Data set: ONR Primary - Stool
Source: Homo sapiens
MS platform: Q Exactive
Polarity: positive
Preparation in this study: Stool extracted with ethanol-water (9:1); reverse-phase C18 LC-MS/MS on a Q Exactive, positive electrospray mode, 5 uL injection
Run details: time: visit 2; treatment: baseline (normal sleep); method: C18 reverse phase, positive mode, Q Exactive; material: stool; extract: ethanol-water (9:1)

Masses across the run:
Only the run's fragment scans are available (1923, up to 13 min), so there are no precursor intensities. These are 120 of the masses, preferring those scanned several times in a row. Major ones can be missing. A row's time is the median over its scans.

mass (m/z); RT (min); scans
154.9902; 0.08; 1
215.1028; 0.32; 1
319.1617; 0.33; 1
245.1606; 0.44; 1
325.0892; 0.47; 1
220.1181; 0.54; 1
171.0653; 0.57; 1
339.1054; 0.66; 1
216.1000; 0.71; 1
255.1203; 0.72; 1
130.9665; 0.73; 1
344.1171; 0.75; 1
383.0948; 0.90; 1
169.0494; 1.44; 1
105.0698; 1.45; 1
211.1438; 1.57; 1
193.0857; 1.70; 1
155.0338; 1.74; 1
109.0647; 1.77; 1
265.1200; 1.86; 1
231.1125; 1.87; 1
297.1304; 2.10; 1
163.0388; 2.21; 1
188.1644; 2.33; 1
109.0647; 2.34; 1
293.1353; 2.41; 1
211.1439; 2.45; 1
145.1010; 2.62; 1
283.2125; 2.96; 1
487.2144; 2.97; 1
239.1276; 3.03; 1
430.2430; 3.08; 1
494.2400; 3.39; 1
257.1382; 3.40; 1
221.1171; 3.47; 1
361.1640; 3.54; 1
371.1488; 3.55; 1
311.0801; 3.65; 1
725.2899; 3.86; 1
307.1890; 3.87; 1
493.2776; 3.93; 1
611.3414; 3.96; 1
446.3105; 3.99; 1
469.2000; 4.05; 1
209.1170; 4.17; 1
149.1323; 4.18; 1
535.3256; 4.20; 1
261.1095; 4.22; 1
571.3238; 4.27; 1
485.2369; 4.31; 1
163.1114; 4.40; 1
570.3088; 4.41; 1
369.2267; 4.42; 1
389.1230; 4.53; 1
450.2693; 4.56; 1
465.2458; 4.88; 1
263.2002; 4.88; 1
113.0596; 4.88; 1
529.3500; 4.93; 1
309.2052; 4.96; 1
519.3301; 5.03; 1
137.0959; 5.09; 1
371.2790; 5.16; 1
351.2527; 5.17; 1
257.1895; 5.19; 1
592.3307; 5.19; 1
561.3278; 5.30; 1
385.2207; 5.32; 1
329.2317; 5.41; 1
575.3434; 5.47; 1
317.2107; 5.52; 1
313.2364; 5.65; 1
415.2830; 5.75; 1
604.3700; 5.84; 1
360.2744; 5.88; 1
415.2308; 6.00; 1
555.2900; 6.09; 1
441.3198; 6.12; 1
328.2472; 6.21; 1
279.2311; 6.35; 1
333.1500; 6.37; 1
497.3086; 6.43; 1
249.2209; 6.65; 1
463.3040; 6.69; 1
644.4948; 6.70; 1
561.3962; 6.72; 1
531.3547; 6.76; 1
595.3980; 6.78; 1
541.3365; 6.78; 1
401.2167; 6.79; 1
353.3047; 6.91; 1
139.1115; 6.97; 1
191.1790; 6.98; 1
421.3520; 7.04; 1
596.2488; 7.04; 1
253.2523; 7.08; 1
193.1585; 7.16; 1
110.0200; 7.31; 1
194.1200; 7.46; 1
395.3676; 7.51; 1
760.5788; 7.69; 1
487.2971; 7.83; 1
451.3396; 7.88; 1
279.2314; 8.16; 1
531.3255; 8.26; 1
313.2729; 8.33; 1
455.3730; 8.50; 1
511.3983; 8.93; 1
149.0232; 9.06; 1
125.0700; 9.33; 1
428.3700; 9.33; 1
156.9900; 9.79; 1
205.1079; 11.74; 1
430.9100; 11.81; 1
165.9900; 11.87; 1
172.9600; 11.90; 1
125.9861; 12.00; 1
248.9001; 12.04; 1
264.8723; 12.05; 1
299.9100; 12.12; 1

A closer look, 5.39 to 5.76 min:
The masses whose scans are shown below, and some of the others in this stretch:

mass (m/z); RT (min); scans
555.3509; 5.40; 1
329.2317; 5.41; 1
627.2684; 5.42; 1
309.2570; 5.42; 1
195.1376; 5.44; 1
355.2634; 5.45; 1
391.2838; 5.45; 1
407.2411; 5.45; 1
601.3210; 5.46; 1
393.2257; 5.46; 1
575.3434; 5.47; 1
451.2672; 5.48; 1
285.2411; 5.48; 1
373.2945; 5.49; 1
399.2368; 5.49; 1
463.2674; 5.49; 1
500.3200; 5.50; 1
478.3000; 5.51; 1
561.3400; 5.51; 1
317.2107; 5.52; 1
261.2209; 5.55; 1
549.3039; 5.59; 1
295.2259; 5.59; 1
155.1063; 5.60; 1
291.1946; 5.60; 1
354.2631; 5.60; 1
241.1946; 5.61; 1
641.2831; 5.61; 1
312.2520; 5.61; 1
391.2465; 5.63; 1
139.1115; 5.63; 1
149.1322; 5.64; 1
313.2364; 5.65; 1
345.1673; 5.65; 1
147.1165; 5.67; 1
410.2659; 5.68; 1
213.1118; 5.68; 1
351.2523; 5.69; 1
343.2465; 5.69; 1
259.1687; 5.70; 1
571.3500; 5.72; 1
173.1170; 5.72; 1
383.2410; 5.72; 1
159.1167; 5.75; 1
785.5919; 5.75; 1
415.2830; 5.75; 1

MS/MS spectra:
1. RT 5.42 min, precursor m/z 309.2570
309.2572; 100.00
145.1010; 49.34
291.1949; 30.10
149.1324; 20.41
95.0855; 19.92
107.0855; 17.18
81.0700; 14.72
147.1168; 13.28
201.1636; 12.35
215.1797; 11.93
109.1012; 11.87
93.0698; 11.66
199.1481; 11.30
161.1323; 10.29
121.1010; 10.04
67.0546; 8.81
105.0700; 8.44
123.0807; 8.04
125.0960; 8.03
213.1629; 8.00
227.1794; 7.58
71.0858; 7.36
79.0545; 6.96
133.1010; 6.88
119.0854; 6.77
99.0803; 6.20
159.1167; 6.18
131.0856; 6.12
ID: Ion formula C23H33+; adduct and structure open. May be an in-source fragment. Estimated probability 0.96.
Peak assignments:
67.0546: C5H7+
71.0858: C5H11+
79.0545: C6H7+
81.0700: C6H9+
93.0698: C7H9+
95.0855: C7H11+
105.0700: C8H9+
107.0855: C8H11+
109.1012: C8H13+
119.0854: C9H11+ (loss of C14H22)
131.0856: C10H11+ (loss of C13H22)
133.1010: C10H13+ (loss of C13H20)
145.1010: C11H13+ (loss of C12H20)
147.1168: C11H15+ (loss of C12H18)
149.1324: C11H17+ (loss of C12H16)
159.1167: C12H15+ (loss of C11H18)
161.1323: C12H17+ (loss of C11H16)
199.1481: C15H19+ (loss of C8H14)
201.1636: C15H21+ (loss of C8H12)
213.1629: C16H21+ (loss of C7H12)
215.1797: C16H23+ (loss of C7H10)
227.1794: C17H23+ (loss of C6H10)
309.2572: C23H33+ (precursor)

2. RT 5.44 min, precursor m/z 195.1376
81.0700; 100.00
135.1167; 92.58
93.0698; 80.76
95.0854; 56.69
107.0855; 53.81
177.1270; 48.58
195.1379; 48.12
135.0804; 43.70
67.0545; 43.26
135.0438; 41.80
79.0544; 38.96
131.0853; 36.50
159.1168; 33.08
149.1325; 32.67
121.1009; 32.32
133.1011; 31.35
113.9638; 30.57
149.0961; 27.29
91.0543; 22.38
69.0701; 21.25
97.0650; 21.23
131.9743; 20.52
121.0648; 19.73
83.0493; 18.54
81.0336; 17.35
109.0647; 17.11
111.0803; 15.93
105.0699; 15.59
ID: Ion formula C12H19O2+; adduct and structure open. Estimated probability 1.00.
Peak assignments:
67.0545: C5H7+ (loss of C7H12O2)
69.0701: C5H9+ (loss of C7H10O2)
79.0544: C6H7+ (loss of C6H12O2)
81.0336: C5H5O+ (loss of C7H14O)
81.0700: C6H9+ (loss of C6H10O2)
83.0493: C5H7O+ (loss of C7H12O)
91.0543: C7H7+ (loss of C5H12O2)
93.0698: C7H9+ (loss of C5H10O2)
95.0854: C7H11+ (loss of C5H8O2)
97.0650: C6H9O+ (loss of C6H10O)
105.0699: C8H9+ (loss of C4H10O2)
107.0855: C8H11+ (loss of C4H8O2)
109.0647: C7H9O+ (loss of C5H10O)
111.0803: C7H11O+ (loss of C5H8O)
121.0648: C8H9O+ (loss of C4H10O)
131.0853: C10H11+
133.1011: C10H13+ (loss of C2H6O2)
135.0804: C9H11O+ (loss of C3H8O)
135.1167: C10H15+ (loss of C2H4O2)
149.0961: C10H13O+ (loss of C2H6O)
149.1325: C11H17+ (loss of CH2O2)
159.1168: C12H15+ (loss of 2 H2O)
177.1270: C12H17O+ (loss of H2O)
195.1379: C12H19O2+ (precursor)

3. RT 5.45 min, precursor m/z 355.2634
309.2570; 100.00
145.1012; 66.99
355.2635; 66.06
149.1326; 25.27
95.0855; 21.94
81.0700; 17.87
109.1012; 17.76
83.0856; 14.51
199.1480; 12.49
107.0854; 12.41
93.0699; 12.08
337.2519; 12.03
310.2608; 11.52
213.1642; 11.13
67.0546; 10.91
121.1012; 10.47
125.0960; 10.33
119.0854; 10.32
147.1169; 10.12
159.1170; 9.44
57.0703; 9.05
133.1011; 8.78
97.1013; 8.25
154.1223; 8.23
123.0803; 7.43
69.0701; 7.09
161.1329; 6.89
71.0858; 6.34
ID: Ion formula C24H35O2+; adduct and structure open. Estimated probability 1.00. Class: Steroids and steroid derivatives.
Peak assignments:
57.0703: C4H9+
67.0546: C5H7+
69.0701: C5H9+
71.0858: C5H11+
81.0700: C6H9+
83.0856: C6H11+
93.0699: C7H9+
95.0855: C7H11+
97.1013: C7H13+
107.0854: C8H11+
109.1012: C8H13+
119.0854: C9H11+
123.0803: C8H11O+
125.0960: C8H13O+
133.1011: C10H13+
145.1012: C11H13+
147.1169: C11H15+
149.1326: C11H17+
159.1170: C12H15+ (loss of C12H20O2)
161.1329: C12H17+ (loss of C12H18O2)
199.1480: C15H19+ (loss of C9H16O2)
213.1642: C16H21+ (loss of C8H14O2)
309.2570: C23H33+ (loss of CH2O2)
337.2519: C24H33O+ (loss of H2O)
355.2635: C24H35O2+ (precursor)

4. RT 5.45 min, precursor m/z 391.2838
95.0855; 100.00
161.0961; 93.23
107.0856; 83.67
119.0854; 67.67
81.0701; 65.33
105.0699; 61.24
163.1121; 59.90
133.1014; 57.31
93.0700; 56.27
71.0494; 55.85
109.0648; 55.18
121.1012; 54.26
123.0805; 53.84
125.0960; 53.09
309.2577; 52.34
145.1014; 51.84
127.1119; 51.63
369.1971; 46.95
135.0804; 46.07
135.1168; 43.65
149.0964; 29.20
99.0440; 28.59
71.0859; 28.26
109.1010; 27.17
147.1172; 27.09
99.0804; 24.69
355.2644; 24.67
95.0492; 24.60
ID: Likely formula C24H38O4 ([M+H]+, ion C24H39O4+). Estimated probability 0.84.
Peak assignments:
71.0494: C4H7O+
71.0859: C5H11+
81.0701: C6H9+
93.0700: C7H9+
95.0492: C6H7O+
95.0855: C7H11+
99.0440: C5H7O2+
99.0804: C6H11O+
105.0699: C8H9+
107.0856: C8H11+
109.0648: C7H9O+
109.1010: C8H13+
119.0854: C9H11+
123.0805: C8H11O+
125.0960: C8H13O+
127.1119: C8H15O+
133.1014: C10H13+
135.0804: C9H11O+
135.1168: C10H15+
145.1014: C11H13+
147.1172: C11H15+
149.0964: C10H13O+
161.0961: C11H13O+
163.1121: C11H15O+
309.2577: C23H33+

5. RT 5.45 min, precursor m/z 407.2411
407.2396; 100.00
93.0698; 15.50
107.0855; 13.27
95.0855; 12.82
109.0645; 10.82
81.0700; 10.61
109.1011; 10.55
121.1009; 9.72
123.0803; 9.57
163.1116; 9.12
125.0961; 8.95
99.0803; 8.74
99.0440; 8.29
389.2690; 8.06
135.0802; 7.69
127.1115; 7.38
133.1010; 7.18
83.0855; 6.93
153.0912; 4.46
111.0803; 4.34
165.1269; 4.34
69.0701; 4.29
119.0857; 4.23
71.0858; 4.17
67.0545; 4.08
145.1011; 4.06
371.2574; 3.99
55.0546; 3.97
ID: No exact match. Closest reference: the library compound, CC(=O)OC1C(O)C(C)(O)C(C=CC(=O)O)C2(C)CCCC(C)(C)C12 ([M+Na]+ 377.1935), shifted by +30.0470 (+C2H6). (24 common, 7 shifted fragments) Likely C21H36O6, observed as [M+Na]+. The formula is firmer than the structure.
Peak assignments:
55.0546: C4H7+
67.0545: C5H7+
69.0701: C5H9+
81.0700: C6H9+
83.0855: C6H11+
93.0698: C7H9+
95.0855: C7H11+
99.0440: C5H7O2+
99.0803: C6H11O+
107.0855: C8H11+
109.0645: C7H9O+
109.1011: C8H13+
111.0803: C7H11O+
119.0857: C9H11+
123.0803: C8H11O+
125.0961: C8H13O+
127.1115: C8H15O+
133.1010: C10H13+
135.0802: C9H11O+
145.1011: C11H13+
165.1269: C11H17O+
407.2396: C21H36NaO6+ (precursor)

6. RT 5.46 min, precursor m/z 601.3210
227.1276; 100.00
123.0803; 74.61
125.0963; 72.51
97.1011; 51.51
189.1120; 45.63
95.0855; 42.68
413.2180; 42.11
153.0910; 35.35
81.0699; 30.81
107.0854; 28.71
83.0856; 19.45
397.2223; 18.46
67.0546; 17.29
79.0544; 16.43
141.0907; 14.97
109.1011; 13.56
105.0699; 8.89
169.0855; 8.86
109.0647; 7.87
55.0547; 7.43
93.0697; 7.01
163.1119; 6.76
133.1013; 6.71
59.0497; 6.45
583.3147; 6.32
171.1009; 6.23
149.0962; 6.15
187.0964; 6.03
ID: Likely formula C30H48O12 ([M+H]+, ion C30H49O12+). Estimated probability 0.91.
Peak assignments:
55.0547: C4H7+
59.0497: C3H7O+
67.0546: C5H7+
79.0544: C6H7+
81.0699: C6H9+
83.0856: C6H11+
93.0697: C7H9+
95.0855: C7H11+
97.1011: C7H13+
105.0699: C8H9+
107.0854: C8H11+
109.0647: C7H9O+
109.1011: C8H13+
123.0803: C8H11O+
125.0963: C8H13O+
133.1013: C10H13+
141.0907: C8H13O2+
149.0962: C10H13O+
153.0910: C9H13O2+
163.1119: C11H15O+
169.0855: C9H13O3+
171.1009: C9H15O3+
187.0964: C9H15O4+
189.1120: C9H17O4+
227.1276: C12H19O4+
397.2223: C21H33O7+
413.2180: C21H33O8+ (loss of C9H16O4)

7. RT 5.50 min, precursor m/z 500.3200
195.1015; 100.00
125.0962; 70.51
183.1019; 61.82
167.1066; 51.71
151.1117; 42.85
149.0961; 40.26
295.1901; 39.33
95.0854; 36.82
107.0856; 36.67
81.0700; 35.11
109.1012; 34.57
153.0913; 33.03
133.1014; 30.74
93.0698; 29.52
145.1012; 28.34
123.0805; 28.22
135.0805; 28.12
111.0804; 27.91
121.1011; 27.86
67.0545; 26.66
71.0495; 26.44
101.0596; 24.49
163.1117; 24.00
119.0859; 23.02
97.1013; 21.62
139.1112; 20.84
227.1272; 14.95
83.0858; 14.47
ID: Likely formula C26H42O8 ([M+NH4]+, ion C26H46NO8+). Estimated probability 0.93.
Peak assignments:
67.0545: C5H7+
71.0495: C4H7O+
81.0700: C6H9+
83.0858: C6H11+
93.0698: C7H9+
95.0854: C7H11+
97.1013: C7H13+
101.0596: C5H9O2+
107.0856: C8H11+
109.1012: C8H13+
111.0804: C7H11O+
119.0859: C9H11+
123.0805: C8H11O+
125.0962: C8H13O+
133.1014: C10H13+
135.0805: C9H11O+
139.1112: C9H15O+
145.1012: C11H13+
149.0961: C10H13O+
151.1117: C10H15O+
153.0913: C9H13O2+
163.1117: C11H15O+
167.1066: C10H15O2+
183.1019: C10H15O3+
195.1015: C11H15O3+
227.1272: C12H19O4+
295.1901: C17H27O4+

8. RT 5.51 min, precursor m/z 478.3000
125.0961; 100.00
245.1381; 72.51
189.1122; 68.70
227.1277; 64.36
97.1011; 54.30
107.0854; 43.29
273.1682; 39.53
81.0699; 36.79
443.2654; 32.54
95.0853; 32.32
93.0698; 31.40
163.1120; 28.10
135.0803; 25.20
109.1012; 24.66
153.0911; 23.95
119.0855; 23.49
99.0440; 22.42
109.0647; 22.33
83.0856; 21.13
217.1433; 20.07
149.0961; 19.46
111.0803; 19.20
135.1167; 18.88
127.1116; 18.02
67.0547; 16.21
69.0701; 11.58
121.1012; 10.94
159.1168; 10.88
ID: Likely formula C23H40O9 ([M+NH4]+, ion C23H44NO9+). Estimated probability 0.93. Class: Glycerolipids.
Structure candidates for C23H40O9 [M+NH4]+, most likely first:
CCOC(=O)CCCCCCCC(=O)OCC(O)COC(=O)CCCCCCCC(=O)O (in silico) (0.08)
CCOC(=O)CCCCCCCC(=O)OCC(CO)OC(=O)CCCCCCCC(=O)O (in silico) (0.06)
CCOC(=O)CCCCCCCC(=O)OC(CO)COC(=O)CCCCCCCC(=O)O (in silico) (0.03)
other (0.83)
Peak assignments:
67.0547: C5H7+
69.0701: C5H9+
81.0699: C6H9+
83.0856: C6H11+
93.0698: C7H9+
95.0853: C7H11+
97.1011: C7H13+
99.0440: C5H7O2+
107.0854: C8H11+
109.0647: C7H9O+
109.1012: C8H13+
111.0803: C7H11O+
119.0855: C9H11+
125.0961: C8H13O+
127.1116: C8H15O+
135.0803: C9H11O+
135.1167: C10H15+
149.0961: C10H13O+
153.0911: C9H13O2+
159.1168: C12H15+
163.1120: C11H15O+
189.1122: C9H17O4+
217.1433: C11H21O4+
227.1277: C12H19O4+
245.1381: C12H21O5+
443.2654: C23H39O8+ (loss of H2O + NH3)

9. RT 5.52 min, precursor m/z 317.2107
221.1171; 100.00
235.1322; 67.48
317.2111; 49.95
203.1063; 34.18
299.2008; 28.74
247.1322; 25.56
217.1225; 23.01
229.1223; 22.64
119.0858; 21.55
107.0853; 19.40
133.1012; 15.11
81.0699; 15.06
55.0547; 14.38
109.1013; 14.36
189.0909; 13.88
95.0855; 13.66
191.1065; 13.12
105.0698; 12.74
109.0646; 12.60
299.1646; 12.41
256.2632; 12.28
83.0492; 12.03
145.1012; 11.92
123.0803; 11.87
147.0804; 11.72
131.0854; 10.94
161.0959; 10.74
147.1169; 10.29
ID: Ion formula C20H29O3+; adduct and structure open. Estimated probability 1.00.
Peak assignments:
55.0547: C4H7+
81.0699: C6H9+
83.0492: C5H7O+
95.0855: C7H11+
105.0698: C8H9+
107.0853: C8H11+
109.0646: C7H9O+
109.1013: C8H13+
119.0858: C9H11+ (loss of C11H18O3)
123.0803: C8H11O+ (loss of C12H18O2)
131.0854: C10H11+ (loss of C10H18O3)
133.1012: C10H13+ (loss of C10H16O3)
145.1012: C11H13+ (loss of C9H16O3)
147.0804: C10H11O+ (loss of C10H18O2)
147.1169: C11H15+ (loss of C9H14O3)
161.0959: C11H13O+ (loss of C9H16O2)
189.0909: C12H13O2+ (loss of C8H16O)
191.1065: C12H15O2+ (loss of C8H14O)
203.1063: C13H15O2+ (loss of C7H14O)
217.1225: C14H17O2+ (loss of C6H12O)
221.1171: C13H17O3+ (loss of C7H12)
229.1223: C15H17O2+ (loss of C5H12O)
235.1322: C14H19O3+ (loss of C6H10)
247.1322: C15H19O3+ (loss of C5H10)
299.2008: C20H27O2+ (loss of H2O)
317.2111: C20H29O3+ (precursor)

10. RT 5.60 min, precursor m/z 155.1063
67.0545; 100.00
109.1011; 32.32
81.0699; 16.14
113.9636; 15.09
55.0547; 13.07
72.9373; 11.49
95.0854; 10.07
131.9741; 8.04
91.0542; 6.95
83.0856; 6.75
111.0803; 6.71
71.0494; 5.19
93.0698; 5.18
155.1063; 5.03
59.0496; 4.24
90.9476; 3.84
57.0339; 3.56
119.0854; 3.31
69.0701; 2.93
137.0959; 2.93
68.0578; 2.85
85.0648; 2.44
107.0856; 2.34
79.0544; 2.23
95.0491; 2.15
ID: Ion formula C9H15O2+; adduct and structure open. Estimated probability 1.00.
Peak assignments:
55.0547: C4H7+ (loss of C5H8O2)
59.0496: C3H7O+ (loss of C6H8O)
67.0545: C5H7+ (loss of C4H8O2)
71.0494: C4H7O+ (loss of C5H8O)
81.0699: C6H9+ (loss of C3H6O2)
83.0856: C6H11+ (loss of C3H4O2)
91.0542: C7H7+
93.0698: C7H9+ (loss of C2H6O2)
95.0854: C7H11+ (loss of C2H4O2)
109.1011: C8H13+ (loss of CH2O2)
111.0803: C7H11O+ (loss of C2H4O)
155.1063: C9H15O2+ (precursor)

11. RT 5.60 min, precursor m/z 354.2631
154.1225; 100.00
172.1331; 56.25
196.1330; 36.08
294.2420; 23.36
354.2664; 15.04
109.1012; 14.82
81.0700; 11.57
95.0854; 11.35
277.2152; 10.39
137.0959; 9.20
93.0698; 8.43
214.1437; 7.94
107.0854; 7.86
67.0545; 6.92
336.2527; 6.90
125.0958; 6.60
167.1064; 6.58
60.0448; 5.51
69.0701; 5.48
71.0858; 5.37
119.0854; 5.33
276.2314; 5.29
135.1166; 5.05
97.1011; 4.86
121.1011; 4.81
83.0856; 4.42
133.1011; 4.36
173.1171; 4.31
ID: Ion formula C20H36NO4+; adduct and structure open. Estimated probability 0.98.
Peak assignments:
60.0448: C2H6NO+
67.0545: C5H7+
69.0701: C5H9+
71.0858: C5H11+
81.0700: C6H9+
83.0856: C6H11+
93.0698: C7H9+
95.0854: C7H11+
97.1011: C7H13+
107.0854: C8H11+
109.1012: C8H13+
119.0854: C9H11+
125.0958: C8H13O+
133.1011: C10H13+
135.1166: C10H15+
137.0959: C9H13O+
154.1225: C9H16NO+
167.1064: C10H15O2+ (loss of C10H21NO2)
172.1331: C9H18NO2+ (loss of C11H18O2)
173.1171: C9H17O3+ (loss of C11H19NO)
196.1330: C11H18NO2+ (loss of C9H18O2)
214.1437: C11H20NO3+ (loss of C9H16O)
276.2314: C18H30NO+ (loss of C2H6O3)
277.2152: C18H29O2+ (loss of C2H7NO2)
294.2420: C18H32NO2+ (loss of C2H4O2)
336.2527: C20H34NO3+ (loss of H2O)
354.2664: C20H36NO4+ (precursor)

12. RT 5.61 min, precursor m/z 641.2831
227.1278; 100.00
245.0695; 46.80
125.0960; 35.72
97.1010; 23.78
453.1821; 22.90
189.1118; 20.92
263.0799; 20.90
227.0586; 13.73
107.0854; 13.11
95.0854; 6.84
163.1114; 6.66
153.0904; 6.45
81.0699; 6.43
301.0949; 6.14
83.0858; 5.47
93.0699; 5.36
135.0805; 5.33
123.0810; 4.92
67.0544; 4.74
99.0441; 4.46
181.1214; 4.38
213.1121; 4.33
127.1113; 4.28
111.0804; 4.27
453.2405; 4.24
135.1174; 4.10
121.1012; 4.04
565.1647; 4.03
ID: Fragments with one fitting formula: 163.1114 C11H15O+, 135.0805 C9H11O+, 125.0960 C8H13O+, 107.0854 C8H11+, 97.1010 C7H13+, 95.0854 C7H11+, 93.0699 C7H9+, 83.0858 C6H11+, 81.0699 C6H9+. No formula scored well. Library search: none.

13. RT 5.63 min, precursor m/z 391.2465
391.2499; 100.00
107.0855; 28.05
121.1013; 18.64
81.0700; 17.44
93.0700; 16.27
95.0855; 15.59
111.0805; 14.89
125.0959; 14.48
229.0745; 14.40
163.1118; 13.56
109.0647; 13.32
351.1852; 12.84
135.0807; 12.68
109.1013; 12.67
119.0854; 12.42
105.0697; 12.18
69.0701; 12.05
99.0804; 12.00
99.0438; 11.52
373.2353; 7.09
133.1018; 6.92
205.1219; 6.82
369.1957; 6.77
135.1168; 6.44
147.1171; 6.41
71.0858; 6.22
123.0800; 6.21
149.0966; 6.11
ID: Tentative composition C23H35O5+. Estimated probability 0.86.
Peak assignments:
69.0701: C5H9+
71.0858: C5H11+
81.0700: C6H9+
93.0700: C7H9+
95.0855: C7H11+
99.0438: C5H7O2+
99.0804: C6H11O+
105.0697: C8H9+
107.0855: C8H11+
109.0647: C7H9O+
109.1013: C8H13+
111.0805: C7H11O+
119.0854: C9H11+
123.0800: C8H11O+
125.0959: C8H13O+
133.1018: C10H13+
135.0807: C9H11O+
135.1168: C10H15+
147.1171: C11H15+
149.0966: C10H13O+
163.1118: C11H15O+
205.1219: C13H17O2+ (loss of C10H18O3)
391.2499: C23H35O5+ (precursor)

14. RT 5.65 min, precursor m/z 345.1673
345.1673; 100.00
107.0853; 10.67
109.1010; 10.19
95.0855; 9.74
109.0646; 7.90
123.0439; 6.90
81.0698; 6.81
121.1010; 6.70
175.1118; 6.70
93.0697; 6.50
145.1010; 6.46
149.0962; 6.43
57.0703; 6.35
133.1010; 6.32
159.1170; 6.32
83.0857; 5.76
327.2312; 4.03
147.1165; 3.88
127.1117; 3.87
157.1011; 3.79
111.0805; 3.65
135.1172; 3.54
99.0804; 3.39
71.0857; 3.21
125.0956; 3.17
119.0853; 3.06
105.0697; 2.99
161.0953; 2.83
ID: Tentative composition C18H26NaO5+. Estimated probability 0.59.
Peak assignments:
57.0703: C4H9+
71.0857: C5H11+
81.0698: C6H9+
83.0857: C6H11+
93.0697: C7H9+
95.0855: C7H11+
99.0804: C6H11O+
105.0697: C8H9+
107.0853: C8H11+
109.0646: C7H9O+
109.1010: C8H13+
111.0805: C7H11O+
119.0853: C9H11+
123.0439: C7H7O2+
125.0956: C8H13O+
127.1117: C8H15O+
133.1010: C10H13+
135.1172: C10H15+
145.1010: C11H13+
147.1165: C11H15+ (loss of C7H11NaO5)
149.0962: C10H13O+ (loss of C8H13NaO4)
157.1011: C12H13+ (loss of C6H13NaO5)
159.1170: C12H15+ (loss of C6H11NaO5)
161.0953: C11H13O+ (loss of C7H13NaO4)
175.1118: C12H15O+ (loss of C6H11NaO4)
345.1673: C18H26NaO5+ (precursor)

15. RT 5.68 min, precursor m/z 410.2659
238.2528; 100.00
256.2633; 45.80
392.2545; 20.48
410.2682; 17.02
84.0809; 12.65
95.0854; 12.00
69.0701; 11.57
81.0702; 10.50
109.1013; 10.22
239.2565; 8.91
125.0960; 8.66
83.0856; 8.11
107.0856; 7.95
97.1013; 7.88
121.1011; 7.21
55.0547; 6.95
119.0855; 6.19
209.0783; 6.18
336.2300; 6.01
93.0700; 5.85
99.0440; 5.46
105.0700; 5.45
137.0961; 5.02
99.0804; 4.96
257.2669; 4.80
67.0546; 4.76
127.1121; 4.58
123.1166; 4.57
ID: Probably LPE O-14:1, C19H40NO6P, as [M+H]+. Estimated probability 0.89.
Peak assignments:
55.0547: C4H7+
67.0546: C5H7+
69.0701: C5H9+
81.0702: C6H9+
83.0856: C6H11+
84.0809: C5H10N+
93.0700: C7H9+
95.0854: C7H11+
97.1013: C7H13+
99.0440: C5H7O2+
99.0804: C6H11O+
105.0700: C8H9+
107.0856: C8H11+
109.1013: C8H13+
119.0855: C9H11+
123.1166: C9H15+
125.0960: C8H13O+
127.1121: C8H15O+
137.0961: C9H13O+
238.2528: C16H32N+ (loss of C3H9O6P)
256.2633: C16H34NO+ (loss of C3H7O5P)
336.2300: C16H35NO4P+ (loss of C3H6O2)
410.2682: C19H41NO6P+ (precursor)

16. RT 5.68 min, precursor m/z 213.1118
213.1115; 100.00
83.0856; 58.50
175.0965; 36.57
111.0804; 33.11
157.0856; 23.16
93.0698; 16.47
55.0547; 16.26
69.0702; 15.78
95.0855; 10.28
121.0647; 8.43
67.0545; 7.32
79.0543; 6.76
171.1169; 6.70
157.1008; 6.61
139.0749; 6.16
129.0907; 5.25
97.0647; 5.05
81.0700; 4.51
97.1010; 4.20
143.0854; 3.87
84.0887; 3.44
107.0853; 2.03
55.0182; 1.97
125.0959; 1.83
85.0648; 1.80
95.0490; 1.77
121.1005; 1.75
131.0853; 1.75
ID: Likely formula C11H16O4 ([M+H]+, ion C11H17O4+). Estimated probability 0.75.
Structure candidates, most likely first:
8-oxo-8-prop-2-ynoxyoctanoic acid, C#CCOC(=O)CCCCCCC(=O)O as [M+H]+ (0.29)
8-(oxiran-2-ylmethoxy)-8-oxooctanoic acid, O=C(O)CCCCCCC(=O)OCC1CO1 as [M+H-H2O]+ (0.07)
other (0.64)
Peak assignments:
55.0547: C4H7+ (loss of C7H10O4)
67.0545: C5H7+ (loss of C6H10O4)
69.0702: C5H9+ (loss of C6H8O4)
79.0543: C6H7+ (loss of C5H10O4)
81.0700: C6H9+ (loss of C5H8O4)
83.0856: C6H11+ (loss of C5H6O4)
93.0698: C7H9+ (loss of C4H8O4)
95.0855: C7H11+ (loss of C4H6O4)
97.0647: C6H9O+ (loss of C5H8O3)
97.1010: C7H13+ (loss of C4H4O4)
111.0804: C7H11O+ (loss of C4H6O3)
121.0647: C8H9O+ (loss of C3H8O3)
129.0907: C7H13O2+ (loss of C4H4O2)
139.0749: C8H11O2+ (loss of C3H6O2)
157.0856: C8H13O3+ (loss of C3H4O)
175.0965: C8H15O4+ (loss of C3H2)
213.1115: C11H17O4+ (precursor)

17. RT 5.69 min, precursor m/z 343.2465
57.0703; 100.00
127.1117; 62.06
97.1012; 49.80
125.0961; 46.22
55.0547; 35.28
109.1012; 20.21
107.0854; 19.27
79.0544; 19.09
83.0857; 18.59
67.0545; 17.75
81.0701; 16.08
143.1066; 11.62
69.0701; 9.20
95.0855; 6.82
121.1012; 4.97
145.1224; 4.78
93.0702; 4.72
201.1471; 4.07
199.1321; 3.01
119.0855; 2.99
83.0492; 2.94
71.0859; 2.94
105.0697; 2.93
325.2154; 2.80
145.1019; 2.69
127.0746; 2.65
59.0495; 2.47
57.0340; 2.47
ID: Tentative composition C19H35O5+.
Peak assignments:
55.0547: C4H7+
57.0703: C4H9+
67.0545: C5H7+
69.0701: C5H9+
79.0544: C6H7+
81.0701: C6H9+
83.0857: C6H11+
93.0702: C7H9+
95.0855: C7H11+
97.1012: C7H13+
107.0854: C8H11+
109.1012: C8H13+
125.0961: C8H13O+
127.1117: C8H15O+
143.1066: C8H15O2+
145.1224: C8H17O2+ (loss of C11H18O3)

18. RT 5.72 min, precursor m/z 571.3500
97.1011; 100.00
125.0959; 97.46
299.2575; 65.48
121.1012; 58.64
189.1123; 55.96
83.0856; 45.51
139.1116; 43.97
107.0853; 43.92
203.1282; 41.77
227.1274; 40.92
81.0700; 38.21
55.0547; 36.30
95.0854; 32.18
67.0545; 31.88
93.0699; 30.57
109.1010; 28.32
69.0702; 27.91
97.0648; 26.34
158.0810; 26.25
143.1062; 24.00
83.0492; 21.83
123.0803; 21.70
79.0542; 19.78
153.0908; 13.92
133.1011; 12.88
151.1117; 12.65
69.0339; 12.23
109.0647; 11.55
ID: Fragments with one fitting formula: 158.0810 C7H12NO3+, 151.1117 C10H15O+, 139.1116 C9H15O+, 133.1011 C10H13+, 125.0959 C8H13O+, 123.0803 C8H11O+, 109.1010 C8H13+, 109.0647 C7H9O+, 107.0853 C8H11+, 97.1011 C7H13+, 97.0648 C6H9O+, 95.0854 C7H11+, 93.0699 C7H9+, 83.0856 C6H11+, 83.0492 C5H7O+, 81.0700 C6H9+, 79.0542 C6H7+, 69.0702 C5H9+, 69.0339 C4H5O+, 67.0545 C5H7+, 55.0547 C4H7+. Ranked ion formulas (unconfirmed): C29H52N2O7P+ 0.32. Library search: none.

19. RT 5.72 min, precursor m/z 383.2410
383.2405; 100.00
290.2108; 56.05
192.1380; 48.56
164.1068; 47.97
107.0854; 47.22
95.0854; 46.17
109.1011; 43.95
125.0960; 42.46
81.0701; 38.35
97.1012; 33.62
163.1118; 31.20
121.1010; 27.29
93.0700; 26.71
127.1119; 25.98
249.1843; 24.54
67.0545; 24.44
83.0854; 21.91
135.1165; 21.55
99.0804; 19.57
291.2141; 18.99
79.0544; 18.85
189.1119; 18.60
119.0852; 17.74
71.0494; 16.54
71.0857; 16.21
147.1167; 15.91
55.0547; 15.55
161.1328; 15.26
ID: Fragments with one fitting formula: 164.1068 C10H14NO+, 163.1118 C11H15O+, 161.1328 C12H17+, 147.1167 C11H15+, 135.1165 C10H15+, 127.1119 C8H15O+, 125.0960 C8H13O+, 119.0852 C9H11+, 109.1011 C8H13+, 107.0854 C8H11+, 99.0804 C6H11O+, 97.1012 C7H13+, 95.0854 C7H11+, 93.0700 C7H9+, 83.0854 C6H11+, 81.0701 C6H9+, 79.0544 C6H7+, 71.0857 C5H11+, 71.0494 C4H7O+, 67.0545 C5H7+, 55.0547 C4H7+. No formula scored well. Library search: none.

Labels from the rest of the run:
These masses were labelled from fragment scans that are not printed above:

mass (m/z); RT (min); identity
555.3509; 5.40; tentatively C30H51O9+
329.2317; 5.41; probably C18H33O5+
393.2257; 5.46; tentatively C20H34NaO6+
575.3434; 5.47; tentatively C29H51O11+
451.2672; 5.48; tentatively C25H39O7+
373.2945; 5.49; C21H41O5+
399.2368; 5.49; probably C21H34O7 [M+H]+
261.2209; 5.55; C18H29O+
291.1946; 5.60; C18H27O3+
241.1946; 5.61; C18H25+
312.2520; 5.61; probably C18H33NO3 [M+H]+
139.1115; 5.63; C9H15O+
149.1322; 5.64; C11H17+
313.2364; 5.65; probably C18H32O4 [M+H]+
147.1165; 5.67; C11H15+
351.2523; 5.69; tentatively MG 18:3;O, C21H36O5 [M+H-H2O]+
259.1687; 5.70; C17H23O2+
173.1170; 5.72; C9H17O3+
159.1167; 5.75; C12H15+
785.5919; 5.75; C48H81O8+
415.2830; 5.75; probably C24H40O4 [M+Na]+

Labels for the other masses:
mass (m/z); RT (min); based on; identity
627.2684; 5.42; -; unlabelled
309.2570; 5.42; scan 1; probably C23H33+
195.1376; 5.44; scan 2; C12H19O2+
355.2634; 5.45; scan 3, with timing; probably [M+H-2H2O]+ of the molecule that gives 391.2838 (C24H38O4)
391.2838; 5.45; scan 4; probably C24H38O4 [M+H]+
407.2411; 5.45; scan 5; probably C21H36O6 [M+Na]+
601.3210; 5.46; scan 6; probably C30H48O12 [M+H]+
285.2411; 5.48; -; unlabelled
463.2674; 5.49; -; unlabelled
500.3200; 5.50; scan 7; probably C26H42O8 [M+NH4]+
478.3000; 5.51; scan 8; probably C23H40O9 [M+NH4]+
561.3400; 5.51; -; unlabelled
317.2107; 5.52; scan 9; C20H29O3+
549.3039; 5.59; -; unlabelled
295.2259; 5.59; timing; probably [M+H-H2O]+ of the molecule that gives 313.2364 (C18H32O4)
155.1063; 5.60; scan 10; C9H15O2+
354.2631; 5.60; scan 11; C20H36NO4+
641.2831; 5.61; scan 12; unlabelled
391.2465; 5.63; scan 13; tentatively C23H35O5+
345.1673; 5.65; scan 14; tentatively C18H26NaO5+
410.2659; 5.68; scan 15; likely LPE O-14:1, C19H40NO6P [M+H]+
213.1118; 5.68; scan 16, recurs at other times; probably C11H16O4 [M+H]+ (perhaps background, or a peak's tail)
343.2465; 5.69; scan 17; tentatively C19H35O5+
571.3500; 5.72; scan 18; unlabelled
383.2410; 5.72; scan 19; unlabelled

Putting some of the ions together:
- At 5.45 min, 2 masses probably come from one molecule, C24H38O4: 391.2838 [M+H]+ and 355.2634 [M+H-2H2O]+.
- At 5.65 min, 2 masses probably come from one molecule, C18H32O4: 313.2364 [M+H]+ and 295.2259 [M+H-H2O]+.